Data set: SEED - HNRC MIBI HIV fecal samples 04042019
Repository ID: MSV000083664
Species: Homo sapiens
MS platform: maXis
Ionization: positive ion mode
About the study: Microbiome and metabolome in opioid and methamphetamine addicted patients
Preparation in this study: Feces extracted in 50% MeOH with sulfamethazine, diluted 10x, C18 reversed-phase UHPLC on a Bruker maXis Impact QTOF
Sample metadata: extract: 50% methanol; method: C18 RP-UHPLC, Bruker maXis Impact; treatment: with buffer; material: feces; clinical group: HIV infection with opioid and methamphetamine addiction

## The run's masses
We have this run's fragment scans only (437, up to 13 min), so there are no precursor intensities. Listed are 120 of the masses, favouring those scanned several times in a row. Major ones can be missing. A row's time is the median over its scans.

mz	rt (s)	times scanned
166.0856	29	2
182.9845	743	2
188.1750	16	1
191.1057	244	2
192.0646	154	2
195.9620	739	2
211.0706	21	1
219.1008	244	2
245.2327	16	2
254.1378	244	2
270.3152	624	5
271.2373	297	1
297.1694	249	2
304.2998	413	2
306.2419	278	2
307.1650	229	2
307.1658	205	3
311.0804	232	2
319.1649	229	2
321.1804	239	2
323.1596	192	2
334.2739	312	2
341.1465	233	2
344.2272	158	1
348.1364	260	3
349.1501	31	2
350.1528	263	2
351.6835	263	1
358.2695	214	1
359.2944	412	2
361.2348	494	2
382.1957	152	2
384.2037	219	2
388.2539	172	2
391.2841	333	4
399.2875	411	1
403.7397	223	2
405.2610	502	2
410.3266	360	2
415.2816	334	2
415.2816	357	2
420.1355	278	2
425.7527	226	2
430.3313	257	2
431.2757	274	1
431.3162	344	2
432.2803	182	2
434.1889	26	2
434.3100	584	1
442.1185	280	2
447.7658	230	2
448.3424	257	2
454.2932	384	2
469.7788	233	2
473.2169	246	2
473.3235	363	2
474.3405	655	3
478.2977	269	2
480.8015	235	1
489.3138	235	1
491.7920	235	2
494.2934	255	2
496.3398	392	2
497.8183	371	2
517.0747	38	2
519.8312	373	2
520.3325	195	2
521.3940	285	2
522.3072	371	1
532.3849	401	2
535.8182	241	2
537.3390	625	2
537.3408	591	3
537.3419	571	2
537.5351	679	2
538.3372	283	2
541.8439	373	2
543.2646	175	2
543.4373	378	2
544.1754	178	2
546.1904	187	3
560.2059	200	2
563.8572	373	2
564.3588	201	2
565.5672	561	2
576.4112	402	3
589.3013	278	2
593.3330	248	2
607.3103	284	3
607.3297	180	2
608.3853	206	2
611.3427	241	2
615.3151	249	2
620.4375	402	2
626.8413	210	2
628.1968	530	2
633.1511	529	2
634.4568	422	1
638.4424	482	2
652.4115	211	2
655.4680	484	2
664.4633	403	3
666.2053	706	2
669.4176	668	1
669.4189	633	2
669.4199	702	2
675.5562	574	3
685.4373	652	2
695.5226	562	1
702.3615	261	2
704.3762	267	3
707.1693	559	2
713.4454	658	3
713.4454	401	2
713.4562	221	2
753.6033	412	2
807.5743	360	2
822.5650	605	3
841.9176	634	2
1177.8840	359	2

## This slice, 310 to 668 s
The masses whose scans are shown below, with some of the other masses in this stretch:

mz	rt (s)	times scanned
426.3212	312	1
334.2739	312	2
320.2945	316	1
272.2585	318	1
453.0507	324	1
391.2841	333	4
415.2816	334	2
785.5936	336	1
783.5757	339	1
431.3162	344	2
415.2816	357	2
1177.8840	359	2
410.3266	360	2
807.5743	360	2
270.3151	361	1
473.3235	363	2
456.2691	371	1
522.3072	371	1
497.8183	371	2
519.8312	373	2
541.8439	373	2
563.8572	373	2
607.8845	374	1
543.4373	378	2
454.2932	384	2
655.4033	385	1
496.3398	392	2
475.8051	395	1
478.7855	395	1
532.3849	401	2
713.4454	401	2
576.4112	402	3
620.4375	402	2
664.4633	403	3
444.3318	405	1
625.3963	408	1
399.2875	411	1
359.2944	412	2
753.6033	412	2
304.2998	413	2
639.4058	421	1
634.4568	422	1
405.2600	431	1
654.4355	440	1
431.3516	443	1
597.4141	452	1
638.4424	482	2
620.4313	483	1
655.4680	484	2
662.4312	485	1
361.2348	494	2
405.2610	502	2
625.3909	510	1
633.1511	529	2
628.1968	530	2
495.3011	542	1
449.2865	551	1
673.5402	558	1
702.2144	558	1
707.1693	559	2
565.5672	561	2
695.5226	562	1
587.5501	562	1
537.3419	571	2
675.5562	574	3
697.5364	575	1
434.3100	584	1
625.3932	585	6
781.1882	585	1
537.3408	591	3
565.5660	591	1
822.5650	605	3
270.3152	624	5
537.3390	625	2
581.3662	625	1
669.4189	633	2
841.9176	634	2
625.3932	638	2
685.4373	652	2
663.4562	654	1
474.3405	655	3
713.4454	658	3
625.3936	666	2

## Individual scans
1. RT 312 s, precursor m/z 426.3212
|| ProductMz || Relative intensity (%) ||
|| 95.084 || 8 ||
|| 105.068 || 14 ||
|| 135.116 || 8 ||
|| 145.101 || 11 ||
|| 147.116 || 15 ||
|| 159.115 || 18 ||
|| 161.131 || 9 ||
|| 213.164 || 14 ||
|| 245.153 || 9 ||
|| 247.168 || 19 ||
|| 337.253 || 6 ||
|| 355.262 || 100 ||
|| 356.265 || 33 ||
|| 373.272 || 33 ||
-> Peaks explained: 373.272 C24H37O3+, 355.262 C24H35O2+. [M+NH4]+ of C24H40O5: cholic acid, CC(CCC(=O)O)C1CCC2C3C(O)CC4CC(O)CCC4(C)C3CC(O)C12C, or an isomer much like it. Likely class: Steroids and steroid derivatives.
Structure candidates for C24H40O5 [M+NH4]+, most likely first:
cholic acid, CC(CCC(=O)O)C1CCC2C3C(O)CC4CC(O)CCC4(C)C3CC(O)C12C (0.44)
Muricholic acid, CC(CCC(=O)O)C1CCC2C3C(O)C(O)C4CC(O)CCC4(C)C3CCC12C (0.10)
CC(CCC(=O)O)C1C(O)CC2C3C(O)CC4CCCCC4(C)C3CC(O)C21C (0.07)
CC(CCC(=O)O)C1CC(O)C2C3CCC4CC(O)CCC4(C)C3C(O)CC12C (0.05)
1,3,12-Trihydroxycholan-24-oic acid, CC(CCC(=O)O)C1CCC2C3CCC4CC(O)CC(O)C4(C)C3CC(O)C12C (0.04)
something else (0.30)

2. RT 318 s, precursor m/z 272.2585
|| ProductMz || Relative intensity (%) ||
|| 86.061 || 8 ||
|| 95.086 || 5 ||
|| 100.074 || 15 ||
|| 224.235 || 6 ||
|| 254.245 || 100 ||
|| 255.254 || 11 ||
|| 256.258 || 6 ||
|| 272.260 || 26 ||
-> Peaks explained: 254.245 C16H32NO+, 100.074 C5H10NO+. Ion C16H34NO2+, likely [M+H]+ of C16H33NO2; structure open.
Structure candidates for C16H33NO2 [M+H]+, most likely first:
CCCCCCCCCCCCN1CCOC(O)C1 (in silico) (0.11)
something else (0.89)

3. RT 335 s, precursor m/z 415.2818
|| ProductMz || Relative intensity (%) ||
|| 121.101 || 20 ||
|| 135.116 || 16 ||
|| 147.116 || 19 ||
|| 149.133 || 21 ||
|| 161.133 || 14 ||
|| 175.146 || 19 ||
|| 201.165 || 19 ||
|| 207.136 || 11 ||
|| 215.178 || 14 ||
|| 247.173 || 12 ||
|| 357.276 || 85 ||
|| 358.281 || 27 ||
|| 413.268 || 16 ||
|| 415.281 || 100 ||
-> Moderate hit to ChenoDeoxyCholic acid, CC(CCC(=O)O)C1CCC2C3C(O)CC4CC(O)CCC4(C)C3CCC12C; C24H40O4 as [M+Na]+. The formula is firmer than the structure. Could also be Isodeoxycholic acid (CC(CCC(=O)O)C1CCC2C3C(O)CC4CCCCC4(C)C3CC(O)C12C). (Steroids and steroid derivatives)

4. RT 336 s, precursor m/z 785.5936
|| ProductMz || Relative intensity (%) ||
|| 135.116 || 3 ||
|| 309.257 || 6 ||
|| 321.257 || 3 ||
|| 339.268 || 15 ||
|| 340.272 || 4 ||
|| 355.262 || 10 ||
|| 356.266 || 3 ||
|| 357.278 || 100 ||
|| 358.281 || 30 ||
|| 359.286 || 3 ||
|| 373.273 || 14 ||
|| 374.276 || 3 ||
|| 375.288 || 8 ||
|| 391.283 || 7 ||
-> Elutes with scan 3, and together they fit one molecule, C24H40O4, as [M+Na]+ there and [2M+H]+ here. The ion is then C48H81O8+.

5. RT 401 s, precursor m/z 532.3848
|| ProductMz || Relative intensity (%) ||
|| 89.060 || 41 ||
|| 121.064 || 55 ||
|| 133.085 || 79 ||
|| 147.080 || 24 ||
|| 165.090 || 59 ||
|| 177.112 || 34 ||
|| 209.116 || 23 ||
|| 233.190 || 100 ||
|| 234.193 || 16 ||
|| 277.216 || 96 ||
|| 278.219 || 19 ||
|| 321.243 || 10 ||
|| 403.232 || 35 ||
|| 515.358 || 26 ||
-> Peaks explained: 515.358 C28H51O8+, 403.232 C20H35O8+, 277.216 C18H29O2+, 233.190 C16H25O+, 165.090 C10H13O2+, 121.064 C8H9O+. Likely CC(C)(C)CC(C)(C)c1ccc(OCCOCCOCCOCCOCCOCCOCCO)cc1 (C28H50O8, [M+NH4]+). Likely class: Benzene and substituted derivatives.
Structure candidates for C28H50O8 [M+NH4]+, most likely first:
CC(C)(C)CC(C)(C)c1ccc(OCCOCCOCCOCCOCCOCCOCCO)cc1 (0.76)
something else (0.24)

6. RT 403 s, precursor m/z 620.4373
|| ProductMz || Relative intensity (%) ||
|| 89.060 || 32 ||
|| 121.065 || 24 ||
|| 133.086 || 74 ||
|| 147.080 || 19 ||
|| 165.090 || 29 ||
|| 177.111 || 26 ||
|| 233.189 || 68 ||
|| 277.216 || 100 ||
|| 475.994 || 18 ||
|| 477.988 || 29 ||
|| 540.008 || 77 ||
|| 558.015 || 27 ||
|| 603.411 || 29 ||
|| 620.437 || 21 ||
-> Assigned ions: 603.411 C32H59O10+, 277.216 C18H29O2+, 233.189 C16H25O+, 165.090 C10H13O2+, 133.086 C6H13O3+, 89.060 C4H9O2+. Tentatively Igepal CA, CC(C)(C)CC(C)(C)c1ccc(OCCOCCOCCOCCOCCOCCOCCOCCOCCO)cc1 (C32H58O10, [M+NH4]+). Likely class: Benzene and substituted derivatives.
Structure candidates for C32H58O10 [M+NH4]+, most likely first:
Igepal CA, CC(C)(C)CC(C)(C)c1ccc(OCCOCCOCCOCCOCCOCCOCCOCCOCCO)cc1 (0.51)
CCCCCCCCc1ccc(OCCOCCOCCOCCOCCOCCOCCOCCOCCO)cc1 (0.13)
CC(C)CCCCCc1ccc(OCCOCCOCCOCCOCCOCCOCCOCCOCCO)cc1 (0.04)
something else (0.32)

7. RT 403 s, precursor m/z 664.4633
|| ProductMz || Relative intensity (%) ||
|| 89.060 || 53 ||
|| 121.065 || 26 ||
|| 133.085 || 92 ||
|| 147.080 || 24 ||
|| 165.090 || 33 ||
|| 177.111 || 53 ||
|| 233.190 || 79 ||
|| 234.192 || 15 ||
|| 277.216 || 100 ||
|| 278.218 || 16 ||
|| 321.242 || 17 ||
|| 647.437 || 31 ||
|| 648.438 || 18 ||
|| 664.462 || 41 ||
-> Assigned product ions: 277.216 C18H29O2+, 233.190 C16H25O+, 177.111 C8H17O4+, 165.090 C10H13O2+, 133.085 C6H13O3+, 89.060 C4H9O2+. Tentatively Oxtoxynol-10, CC(C)(C)CC(C)(C)c1ccc(OCCOCCOCCOCCOCCOCCOCCOCCOCCOCCO)cc1 or a related isomer (C34H62O11, [M+NH4]+). Likely class: Benzene and substituted derivatives.
Structure candidates for C34H62O11 [M+NH4]+, most likely first:
Oxtoxynol-10, CC(C)(C)CC(C)(C)c1ccc(OCCOCCOCCOCCOCCOCCOCCOCCOCCOCCO)cc1 (0.42)
CCCCCCCCc1ccc(OCCOCCOCCOCCOCCOCCOCCOCCOCCOCCO)cc1 (0.10)
CCCCCC(C)(C)c1ccc(OCCOCCOCCOCCOCCOCCOCCOCCOCCOCCO)cc1 (0.04)
something else (0.44)

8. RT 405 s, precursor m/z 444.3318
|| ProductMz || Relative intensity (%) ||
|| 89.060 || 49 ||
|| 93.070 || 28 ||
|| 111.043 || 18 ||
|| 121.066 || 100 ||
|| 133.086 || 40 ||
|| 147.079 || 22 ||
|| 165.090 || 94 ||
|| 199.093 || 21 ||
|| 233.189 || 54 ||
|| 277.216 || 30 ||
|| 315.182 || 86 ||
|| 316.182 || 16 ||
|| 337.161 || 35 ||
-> Composition C24H46NO6+; not identified further. A better scan would help confirm this.

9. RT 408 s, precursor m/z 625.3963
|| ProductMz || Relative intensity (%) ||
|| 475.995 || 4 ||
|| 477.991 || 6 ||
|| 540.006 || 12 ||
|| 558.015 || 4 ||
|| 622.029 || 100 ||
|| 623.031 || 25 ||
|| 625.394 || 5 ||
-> Tentative composition C34H57O10+. This spectrum alone may not be enough to confirm it. Much of the strong signal is not assigned to this ion.

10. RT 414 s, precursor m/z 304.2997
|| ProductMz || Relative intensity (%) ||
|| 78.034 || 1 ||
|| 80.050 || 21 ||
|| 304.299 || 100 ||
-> Composition C21H38N+; not identified further. Likely class: Pyridines and derivatives. A better scan would help confirm this.

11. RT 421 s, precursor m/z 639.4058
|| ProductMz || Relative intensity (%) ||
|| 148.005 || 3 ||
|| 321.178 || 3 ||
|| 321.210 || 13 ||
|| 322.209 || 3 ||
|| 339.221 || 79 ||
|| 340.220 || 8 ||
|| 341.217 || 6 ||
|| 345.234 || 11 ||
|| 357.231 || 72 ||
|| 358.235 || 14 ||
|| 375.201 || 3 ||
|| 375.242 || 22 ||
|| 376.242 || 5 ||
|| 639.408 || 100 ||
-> Composition C33H60NaO10+; not identified further. This ion alone may not settle the call. Much of the strong signal is not assigned to this ion.

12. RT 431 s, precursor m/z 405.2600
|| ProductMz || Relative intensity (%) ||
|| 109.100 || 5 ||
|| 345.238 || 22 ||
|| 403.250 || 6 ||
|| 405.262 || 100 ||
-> Tentative composition C22H38NaO5+.
Structure candidates for C22H38O5 [M+Na]+, most likely first:
CC(=O)OCC(=CCCC(C)=CCO)CCCC(C)C1CC(O)C(C)(C)O1 (0.04)
CC(=O)OC1(C)CCC(C(C)C)C2C3OC(C21)C(C)(O)CCCCC3(C)O (0.03)
CC(=O)OCC(=CCCC(C)=CCO)CCC(O)C1(C)CCC(C(C)C)O1 (in silico) (0.03)
something else (0.90)

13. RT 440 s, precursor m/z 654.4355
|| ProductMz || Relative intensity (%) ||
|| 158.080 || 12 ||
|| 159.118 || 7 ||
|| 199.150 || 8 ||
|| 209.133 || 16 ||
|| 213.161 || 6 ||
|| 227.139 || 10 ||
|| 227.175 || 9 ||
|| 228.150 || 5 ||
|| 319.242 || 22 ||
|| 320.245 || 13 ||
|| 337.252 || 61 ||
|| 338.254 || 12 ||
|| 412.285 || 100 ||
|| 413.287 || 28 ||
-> Fragment formulas: 412.285 C26H38NO3+, 337.252 C24H33O+, 319.242 C24H31+, 209.133 C16H17+. Tentative composition C39H60NO7+.

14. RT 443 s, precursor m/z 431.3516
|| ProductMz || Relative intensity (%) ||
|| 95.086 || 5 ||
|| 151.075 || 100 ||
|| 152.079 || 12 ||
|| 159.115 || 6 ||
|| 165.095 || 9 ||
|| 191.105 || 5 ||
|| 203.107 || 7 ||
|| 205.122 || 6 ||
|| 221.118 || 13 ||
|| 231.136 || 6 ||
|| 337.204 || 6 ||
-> Fragment formulas: 231.136 C15H19O2+, 205.122 C13H17O2+, 203.107 C13H15O2+, 191.105 C12H15O2+, 151.075 C9H11O2+. Ion C28H47O3+, likely [M+H]+ of C28H46O3; structure open. Likely class: Prenol lipids.
Structure candidates for C28H46O3 [M+H]+, most likely first:
Cc1c(O)cc2c(c1C)OC(C)(C(=O)CCC(C)CCCC(C)CCCC(C)C)CC2 (in silico) (0.08)
Cc1c(O)cc2c(c1C)OC(C)(CCCC(C)CCCC(C)CCCC(C)C)CC2=O (0.04)
something else (0.88)

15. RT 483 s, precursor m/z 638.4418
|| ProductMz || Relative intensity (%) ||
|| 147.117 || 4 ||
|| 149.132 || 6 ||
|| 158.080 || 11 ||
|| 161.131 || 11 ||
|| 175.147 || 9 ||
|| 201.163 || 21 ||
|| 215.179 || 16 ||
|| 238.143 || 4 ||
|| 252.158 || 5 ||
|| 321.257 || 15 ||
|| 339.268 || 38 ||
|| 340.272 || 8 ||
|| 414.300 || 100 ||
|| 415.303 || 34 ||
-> Fragments: 414.300 C26H40NO3+, 339.268 C24H35O+, 321.257 C24H33+, 215.179 C16H23+, 201.163 C15H21+, 158.080 C7H12NO3+. Ion C39H60NO6+, likely [M+H]+ of C39H59NO6; structure open.
Structure candidates for C39H59NO6 [M+H]+, most likely first:
CC(C)Cc1ccc(C(C)C(=O)OC2CCC3(C)C(C2)CC(O)C2C3CCC3(C)C(C(C)CCC(=O)NCC(=O)O)CCC23)cc1 (in silico) (0.14)
CC(C)Cc1ccc(C(C)C(=O)OC2CC3CC(O)CCC3(C)C3CCC4(C)C(C(C)CCC(=O)NCC(=O)O)CCC4C23)cc1 (in silico) (0.04)
something else (0.82)

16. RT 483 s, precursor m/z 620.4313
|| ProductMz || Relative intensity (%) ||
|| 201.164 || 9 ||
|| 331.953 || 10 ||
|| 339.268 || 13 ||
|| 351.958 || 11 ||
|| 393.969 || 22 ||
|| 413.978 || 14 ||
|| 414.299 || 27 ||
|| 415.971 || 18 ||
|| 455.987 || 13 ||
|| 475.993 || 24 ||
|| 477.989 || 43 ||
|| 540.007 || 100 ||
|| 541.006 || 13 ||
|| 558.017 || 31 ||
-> Tentative composition C39H58NO5+. This ion alone may not settle the call. Much of the strong signal is not assigned to this ion.

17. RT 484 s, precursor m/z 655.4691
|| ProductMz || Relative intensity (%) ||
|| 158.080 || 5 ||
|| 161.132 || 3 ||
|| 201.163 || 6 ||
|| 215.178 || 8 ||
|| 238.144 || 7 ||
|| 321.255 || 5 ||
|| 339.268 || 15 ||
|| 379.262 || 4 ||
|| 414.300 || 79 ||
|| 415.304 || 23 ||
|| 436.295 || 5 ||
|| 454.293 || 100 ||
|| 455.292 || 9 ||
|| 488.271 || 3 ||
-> Elutes with scan 15, and the two masses fit one molecule, C39H59NO6, as [M+H]+ there and [M+NH4]+ here. The ion is then C39H63N2O6+.

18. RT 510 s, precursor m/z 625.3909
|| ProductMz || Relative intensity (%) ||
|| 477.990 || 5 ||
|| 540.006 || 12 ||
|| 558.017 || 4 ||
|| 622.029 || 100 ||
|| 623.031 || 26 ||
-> Tentative composition C34H57O10+. This spectrum alone may not be enough to confirm it. Much of the strong signal is not assigned to this ion.

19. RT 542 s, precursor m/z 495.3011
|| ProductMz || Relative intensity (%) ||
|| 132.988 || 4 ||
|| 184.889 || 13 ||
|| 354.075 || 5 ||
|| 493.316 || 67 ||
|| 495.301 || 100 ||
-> Tentative composition C33H39N2O2+. A better scan would help confirm this.

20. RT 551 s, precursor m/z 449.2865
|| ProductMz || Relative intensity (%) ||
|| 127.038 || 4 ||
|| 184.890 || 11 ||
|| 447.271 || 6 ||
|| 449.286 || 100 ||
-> Tentative composition C24H42NaO6+. This ion alone may not settle the call.

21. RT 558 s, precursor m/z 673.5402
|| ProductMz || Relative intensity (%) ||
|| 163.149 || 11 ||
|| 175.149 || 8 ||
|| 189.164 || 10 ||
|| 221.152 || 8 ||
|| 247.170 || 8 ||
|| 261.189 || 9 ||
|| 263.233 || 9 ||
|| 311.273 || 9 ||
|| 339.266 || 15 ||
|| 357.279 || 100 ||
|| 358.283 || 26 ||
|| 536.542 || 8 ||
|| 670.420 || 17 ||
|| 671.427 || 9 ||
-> Assigned ions: 357.279 C24H37O2+, 339.266 C24H35O+. Tentative composition C42H73O6+.
Structure candidates for C42H72O6 [M+H]+, most likely first:
CCCCCCC(O)CC=CCCCCCCCC(=O)OC1CCC2(C)C(CCC3C2CC(O)C2(C)C(C(C)CCC(=O)O)CCC32)C1 (in silico) (0.07)
CCCCCCC(O)CC=CCCCCCCCC(=O)OC1CCC2(C)C(C1)CC(O)C1C2CCC2(C)C(C(C)CCC(=O)O)CCC12 (in silico) (0.04)
something else (0.89)

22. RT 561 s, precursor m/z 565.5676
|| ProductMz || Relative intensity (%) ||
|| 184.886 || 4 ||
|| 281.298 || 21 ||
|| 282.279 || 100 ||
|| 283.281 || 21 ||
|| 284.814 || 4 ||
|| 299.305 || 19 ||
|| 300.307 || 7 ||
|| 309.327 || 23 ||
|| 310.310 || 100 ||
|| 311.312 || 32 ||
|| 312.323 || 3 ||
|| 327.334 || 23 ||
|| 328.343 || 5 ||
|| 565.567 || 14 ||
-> Fragment formulas: 310.310 C20H40NO+, 309.327 C20H41N2+, 282.279 C18H36NO+. Likely N-[2-(hexadecanoylamino)ethyl]octadecanamide, CCCCCCCCCCCCCCCCCC(=O)NCCNC(=O)CCCCCCCCCCCCCCC or a close isomer (C36H72N2O2, [M+H]+). Likely class: Fatty Acyls.

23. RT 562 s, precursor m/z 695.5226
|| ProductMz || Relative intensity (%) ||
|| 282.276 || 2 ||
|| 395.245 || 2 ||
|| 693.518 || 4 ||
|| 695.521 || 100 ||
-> Tentative composition C42H72NaO6+. A better scan would help confirm this.

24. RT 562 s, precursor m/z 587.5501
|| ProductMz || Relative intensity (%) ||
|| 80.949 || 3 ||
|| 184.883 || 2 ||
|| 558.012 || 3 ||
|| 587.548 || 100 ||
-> Elutes with scan 22, and together they fit one molecule, C36H72N2O2, as [M+H]+ there and [M+Na]+ here. The ion is then C36H72N2NaO2+.

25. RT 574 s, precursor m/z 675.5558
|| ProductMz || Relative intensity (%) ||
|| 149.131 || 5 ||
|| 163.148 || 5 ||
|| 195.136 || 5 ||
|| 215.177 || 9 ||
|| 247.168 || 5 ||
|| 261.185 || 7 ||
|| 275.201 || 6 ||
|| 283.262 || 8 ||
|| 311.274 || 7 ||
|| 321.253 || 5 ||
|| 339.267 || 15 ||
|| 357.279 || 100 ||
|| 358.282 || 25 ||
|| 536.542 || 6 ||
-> Peaks explained: 357.279 C24H37O2+, 339.267 C24H35O+. Ion C42H75O6+, likely [M+H]+ of C42H74O6; structure open. Likely class: Steroids and steroid derivatives.
Structure candidates for C42H74O6 [M+H]+, most likely first:
CCCCCCC(O)CCCCCCCCCCC(=O)OC1CCC2(C)C(CCC3C2CC(O)C2(C)C(C(C)CCC(=O)O)CCC32)C1 (in silico) (0.08)
CCCCCCC(O)CCCCCCCCCCC(=O)OC1CCC2(C)C(C1)CC(O)C1C2CCC2(C)C(C(C)CCC(=O)O)CCC12 (in silico) (0.06)
something else (0.86)

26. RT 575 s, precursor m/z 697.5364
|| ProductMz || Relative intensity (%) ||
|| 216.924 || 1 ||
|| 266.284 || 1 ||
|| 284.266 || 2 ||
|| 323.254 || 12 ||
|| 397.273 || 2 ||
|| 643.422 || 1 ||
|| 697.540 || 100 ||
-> Elutes with scan 25, and together they fit one molecule, C42H74O6, as [M+H]+ there and [M+Na]+ here. From this scan alone: Tentative composition C44H73O6+. A better scan would help confirm this.

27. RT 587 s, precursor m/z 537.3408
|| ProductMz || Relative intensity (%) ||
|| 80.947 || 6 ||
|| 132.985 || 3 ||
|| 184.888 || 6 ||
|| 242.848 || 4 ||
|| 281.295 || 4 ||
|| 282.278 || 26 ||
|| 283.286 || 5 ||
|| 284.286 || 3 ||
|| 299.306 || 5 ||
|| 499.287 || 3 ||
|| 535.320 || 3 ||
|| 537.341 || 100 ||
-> Tentative composition C28H50NaO8+. This ion alone may not settle the call.

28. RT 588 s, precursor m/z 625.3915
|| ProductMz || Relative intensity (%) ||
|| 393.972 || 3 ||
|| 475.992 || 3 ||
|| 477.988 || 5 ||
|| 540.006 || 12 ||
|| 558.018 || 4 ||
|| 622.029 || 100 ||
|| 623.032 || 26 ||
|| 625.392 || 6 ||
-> Tentative composition C32H58NaO10+. This ion alone may not settle the call. Much of the strong signal is not assigned to this ion.

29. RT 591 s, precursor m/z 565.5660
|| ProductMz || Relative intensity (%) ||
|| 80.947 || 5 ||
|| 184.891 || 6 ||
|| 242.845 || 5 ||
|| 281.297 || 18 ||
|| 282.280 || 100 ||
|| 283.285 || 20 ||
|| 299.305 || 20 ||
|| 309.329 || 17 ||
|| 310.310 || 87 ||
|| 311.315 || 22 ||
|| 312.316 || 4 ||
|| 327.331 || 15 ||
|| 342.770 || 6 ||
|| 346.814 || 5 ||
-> Tentative composition C36H73N2O2+. This spectrum alone may not be enough to confirm it.

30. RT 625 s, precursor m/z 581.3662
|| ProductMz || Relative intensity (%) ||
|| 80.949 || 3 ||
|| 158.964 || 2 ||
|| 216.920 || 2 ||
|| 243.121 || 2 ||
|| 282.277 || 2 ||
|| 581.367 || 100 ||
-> Tentative composition C30H54NaO9+. This ion alone may not settle the call.

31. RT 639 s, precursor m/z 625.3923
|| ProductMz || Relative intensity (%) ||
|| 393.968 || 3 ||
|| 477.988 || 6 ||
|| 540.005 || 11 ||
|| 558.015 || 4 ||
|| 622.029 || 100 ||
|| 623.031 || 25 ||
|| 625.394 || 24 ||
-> Tentative composition C32H58NaO10+. This ion alone may not settle the call. Much of the strong signal is not assigned to this ion.

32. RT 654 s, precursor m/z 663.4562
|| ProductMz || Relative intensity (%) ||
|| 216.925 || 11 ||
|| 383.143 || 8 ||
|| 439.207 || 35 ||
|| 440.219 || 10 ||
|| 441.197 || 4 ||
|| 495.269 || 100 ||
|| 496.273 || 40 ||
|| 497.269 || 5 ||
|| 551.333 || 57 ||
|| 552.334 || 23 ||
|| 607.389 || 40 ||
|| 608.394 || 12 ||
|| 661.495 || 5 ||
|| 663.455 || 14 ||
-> Likely Tris(2,4-di-tert-butylphenyl)phosphate, CC(C)(C)c1ccc(OP(=O)(Oc2ccc(C(C)(C)C)cc2C(C)(C)C)Oc2ccc(C(C)(C)C)cc2C(C)(C)C)c(C(C)(C)C)c1 (C42H63O4P, [M+H]+).

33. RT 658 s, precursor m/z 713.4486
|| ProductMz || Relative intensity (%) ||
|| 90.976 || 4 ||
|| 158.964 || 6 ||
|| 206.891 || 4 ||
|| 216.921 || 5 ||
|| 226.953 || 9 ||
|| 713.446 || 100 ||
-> Tentative composition C37H62N4NaO8+. A better scan would help confirm this.
Structure candidates for C37H62N4O8 [M+Na]+, most likely first:
Veraguamide G, C=CCCCC1OC(=O)C(C(C)C)N(C)C(=O)C2CCCN2C(=O)C(C(C)CC)OC(=O)C(C(C)C)N(C)C(=O)C(C(C)C)N=C(O)C1C (0.23)
something else (0.77)

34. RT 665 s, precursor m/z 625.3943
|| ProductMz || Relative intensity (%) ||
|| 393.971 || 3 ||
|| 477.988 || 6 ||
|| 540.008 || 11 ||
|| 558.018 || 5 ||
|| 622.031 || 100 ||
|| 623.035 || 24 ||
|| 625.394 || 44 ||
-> Tentative composition C34H57O10+. This spectrum alone may not be enough to confirm it. Much of the strong signal is not assigned to this ion.

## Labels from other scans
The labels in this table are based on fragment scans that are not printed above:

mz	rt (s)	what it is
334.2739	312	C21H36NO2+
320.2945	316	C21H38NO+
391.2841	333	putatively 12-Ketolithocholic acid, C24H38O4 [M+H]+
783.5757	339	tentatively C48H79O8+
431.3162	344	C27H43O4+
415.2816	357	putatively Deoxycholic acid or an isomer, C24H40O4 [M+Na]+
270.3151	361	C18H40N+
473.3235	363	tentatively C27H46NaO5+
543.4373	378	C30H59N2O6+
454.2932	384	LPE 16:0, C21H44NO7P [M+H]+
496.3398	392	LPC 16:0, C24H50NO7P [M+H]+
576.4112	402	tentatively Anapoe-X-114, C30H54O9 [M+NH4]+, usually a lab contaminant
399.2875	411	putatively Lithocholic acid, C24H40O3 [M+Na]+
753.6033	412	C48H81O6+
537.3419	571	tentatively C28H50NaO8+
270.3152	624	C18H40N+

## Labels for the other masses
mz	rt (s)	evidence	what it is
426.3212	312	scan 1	cholic acid or an isomer, C24H40O5 [M+NH4]+
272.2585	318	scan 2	probably C16H33NO2 [M+H]+
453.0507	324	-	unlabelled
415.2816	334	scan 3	tentatively ChenoDeoxyCholic acid or an isomer, C24H40O4 [M+Na]+
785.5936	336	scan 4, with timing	probably [2M+H]+ of the molecule that gives 415.2816 (tentatively ChenoDeoxyCholic acid or an isomer)
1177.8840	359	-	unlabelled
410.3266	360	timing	probably [M+NH4]+ of the molecule that gives 415.2816 (putatively Deoxycholic acid or an isomer)
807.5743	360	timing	probably [2M+Na]+ of the molecule that gives 415.2816 (putatively Deoxycholic acid or an isomer)
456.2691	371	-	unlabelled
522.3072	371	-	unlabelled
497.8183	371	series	probably an ethoxylated polymer, in a series 44.026 Da apart in neutral mass
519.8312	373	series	probably an ethoxylated polymer, in a series 44.026 Da apart in neutral mass
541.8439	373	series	probably an ethoxylated polymer, in a series 44.026 Da apart in neutral mass
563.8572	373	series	probably an ethoxylated polymer, in a series 44.026 Da apart in neutral mass
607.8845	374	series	probably an ethoxylated polymer, in a series 44.026 Da apart in neutral mass
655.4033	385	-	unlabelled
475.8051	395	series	probably an ethoxylated polymer, in a series 44.026 Da apart in neutral mass
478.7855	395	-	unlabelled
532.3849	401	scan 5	likely CC(C)(C)CC(C)(C)c1ccc(OCCOCCOCCOCCOCCOCCOCCO)cc1, C28H50O8 [M+NH4]+, usually a lab contaminant
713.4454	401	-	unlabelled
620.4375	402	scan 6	tentatively Igepal CA, C32H58O10 [M+NH4]+, usually a lab contaminant
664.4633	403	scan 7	tentatively Oxtoxynol-10 or an isomer, C34H62O11 [M+NH4]+, usually a lab contaminant
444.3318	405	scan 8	probably C24H46NO6+
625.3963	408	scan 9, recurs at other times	tentatively C34H57O10+ (the spectrum may be mixed) (perhaps background, or a peak's tail)
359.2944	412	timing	probably [M+H-H2O]+ of the molecule that gives 399.2875 (putatively Lithocholic acid)
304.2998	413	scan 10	probably C21H38N+
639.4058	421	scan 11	probably C33H60NaO10+ (the spectrum may be mixed)
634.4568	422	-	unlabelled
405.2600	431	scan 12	tentatively C22H38NaO5+
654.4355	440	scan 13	tentatively C39H60NO7+
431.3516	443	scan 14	probably C28H46O3 [M+H]+
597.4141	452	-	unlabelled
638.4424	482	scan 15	probably C39H59NO6 [M+H]+
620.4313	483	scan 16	tentatively C39H58NO5+ (the spectrum may be mixed)
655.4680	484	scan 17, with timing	probably [M+NH4]+ of the molecule that gives 638.4424 (C39H59NO6)
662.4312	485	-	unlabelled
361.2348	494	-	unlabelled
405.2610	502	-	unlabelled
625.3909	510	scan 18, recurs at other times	tentatively C34H57O10+ (the spectrum may be mixed) (perhaps background, or a peak's tail)
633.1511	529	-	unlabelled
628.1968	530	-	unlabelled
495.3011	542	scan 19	tentatively C33H39N2O2+
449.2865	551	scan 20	tentatively C24H42NaO6+
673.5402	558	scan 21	tentatively C42H73O6+
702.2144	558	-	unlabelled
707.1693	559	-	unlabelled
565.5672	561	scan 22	likely N-[2-(hexadecanoylamino)ethyl]octadecanamide or an isomer, C36H72N2O2 [M+H]+, usually a lab contaminant
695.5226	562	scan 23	tentatively C42H72NaO6+
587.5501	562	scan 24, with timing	probably [M+Na]+ of the molecule that gives 565.5672 (likely N-[2-(hexadecanoylamino)ethyl]octadecanamide or an isomer), usually a lab contaminant
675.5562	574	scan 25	probably C42H74O6 [M+H]+
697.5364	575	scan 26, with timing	tentatively C44H73O6+, though it may just be [M+Na]+ of the molecule that gives 675.5562 (C42H74O6)
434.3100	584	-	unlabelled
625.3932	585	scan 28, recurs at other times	tentatively C32H58NaO10+ (the spectrum may be mixed) (perhaps background, or a peak's tail)
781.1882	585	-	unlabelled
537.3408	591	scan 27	tentatively C28H50NaO8+
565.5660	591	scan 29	tentatively C36H73N2O2+
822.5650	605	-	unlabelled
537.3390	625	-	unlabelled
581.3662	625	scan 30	tentatively C30H54NaO9+
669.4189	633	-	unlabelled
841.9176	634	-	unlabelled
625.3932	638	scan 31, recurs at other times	tentatively C32H58NaO10+ (the spectrum may be mixed) (perhaps background, or a peak's tail)
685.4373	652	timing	probably [M+Na]+ of the molecule that gives 663.4562 (likely Tris(2,4-di-tert-butylphenyl)phosphate), usually a lab contaminant
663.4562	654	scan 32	likely Tris(2,4-di-tert-butylphenyl)phosphate, C42H63O4P [M+H]+, usually a lab contaminant
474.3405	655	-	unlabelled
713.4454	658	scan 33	tentatively C37H62N4NaO8+
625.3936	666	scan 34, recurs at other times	tentatively C34H57O10+ (the spectrum may be mixed) (perhaps background, or a peak's tail)

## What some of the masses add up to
- At 334 s, 2 masses probably come from one molecule, tentatively ChenoDeoxyCholic acid or an isomer (C24H40O4): 415.2816 [M+Na]+ and 785.5936 [2M+H]+.
- At 357 s, 3 masses probably come from one molecule, putatively Deoxycholic acid or an isomer (C24H40O4): 415.2816 [M+Na]+, 410.3266 [M+NH4]+ and 807.5743 [2M+Na]+.
- At 411 s, 2 masses probably come from one molecule, putatively Lithocholic acid (C24H40O3): 399.2875 [M+Na]+ and 359.2944 [M+H-H2O]+.
- At 482 s, 2 masses probably come from one molecule, C39H59NO6: 638.4424 [M+H]+ and 655.4680 [M+NH4]+.
- At 561 s, 2 masses probably come from one molecule, likely N-[2-(hexadecanoylamino)ethyl]octadecanamide or an isomer (C36H72N2O2), usually a lab contaminant: 565.5672 [M+H]+ and 587.5501 [M+Na]+.
- At 654 s, 2 masses probably come from one molecule, likely Tris(2,4-di-tert-butylphenyl)phosphate (C42H63O4P), usually a lab contaminant: 663.4562 [M+H]+ and 685.4373 [M+Na]+.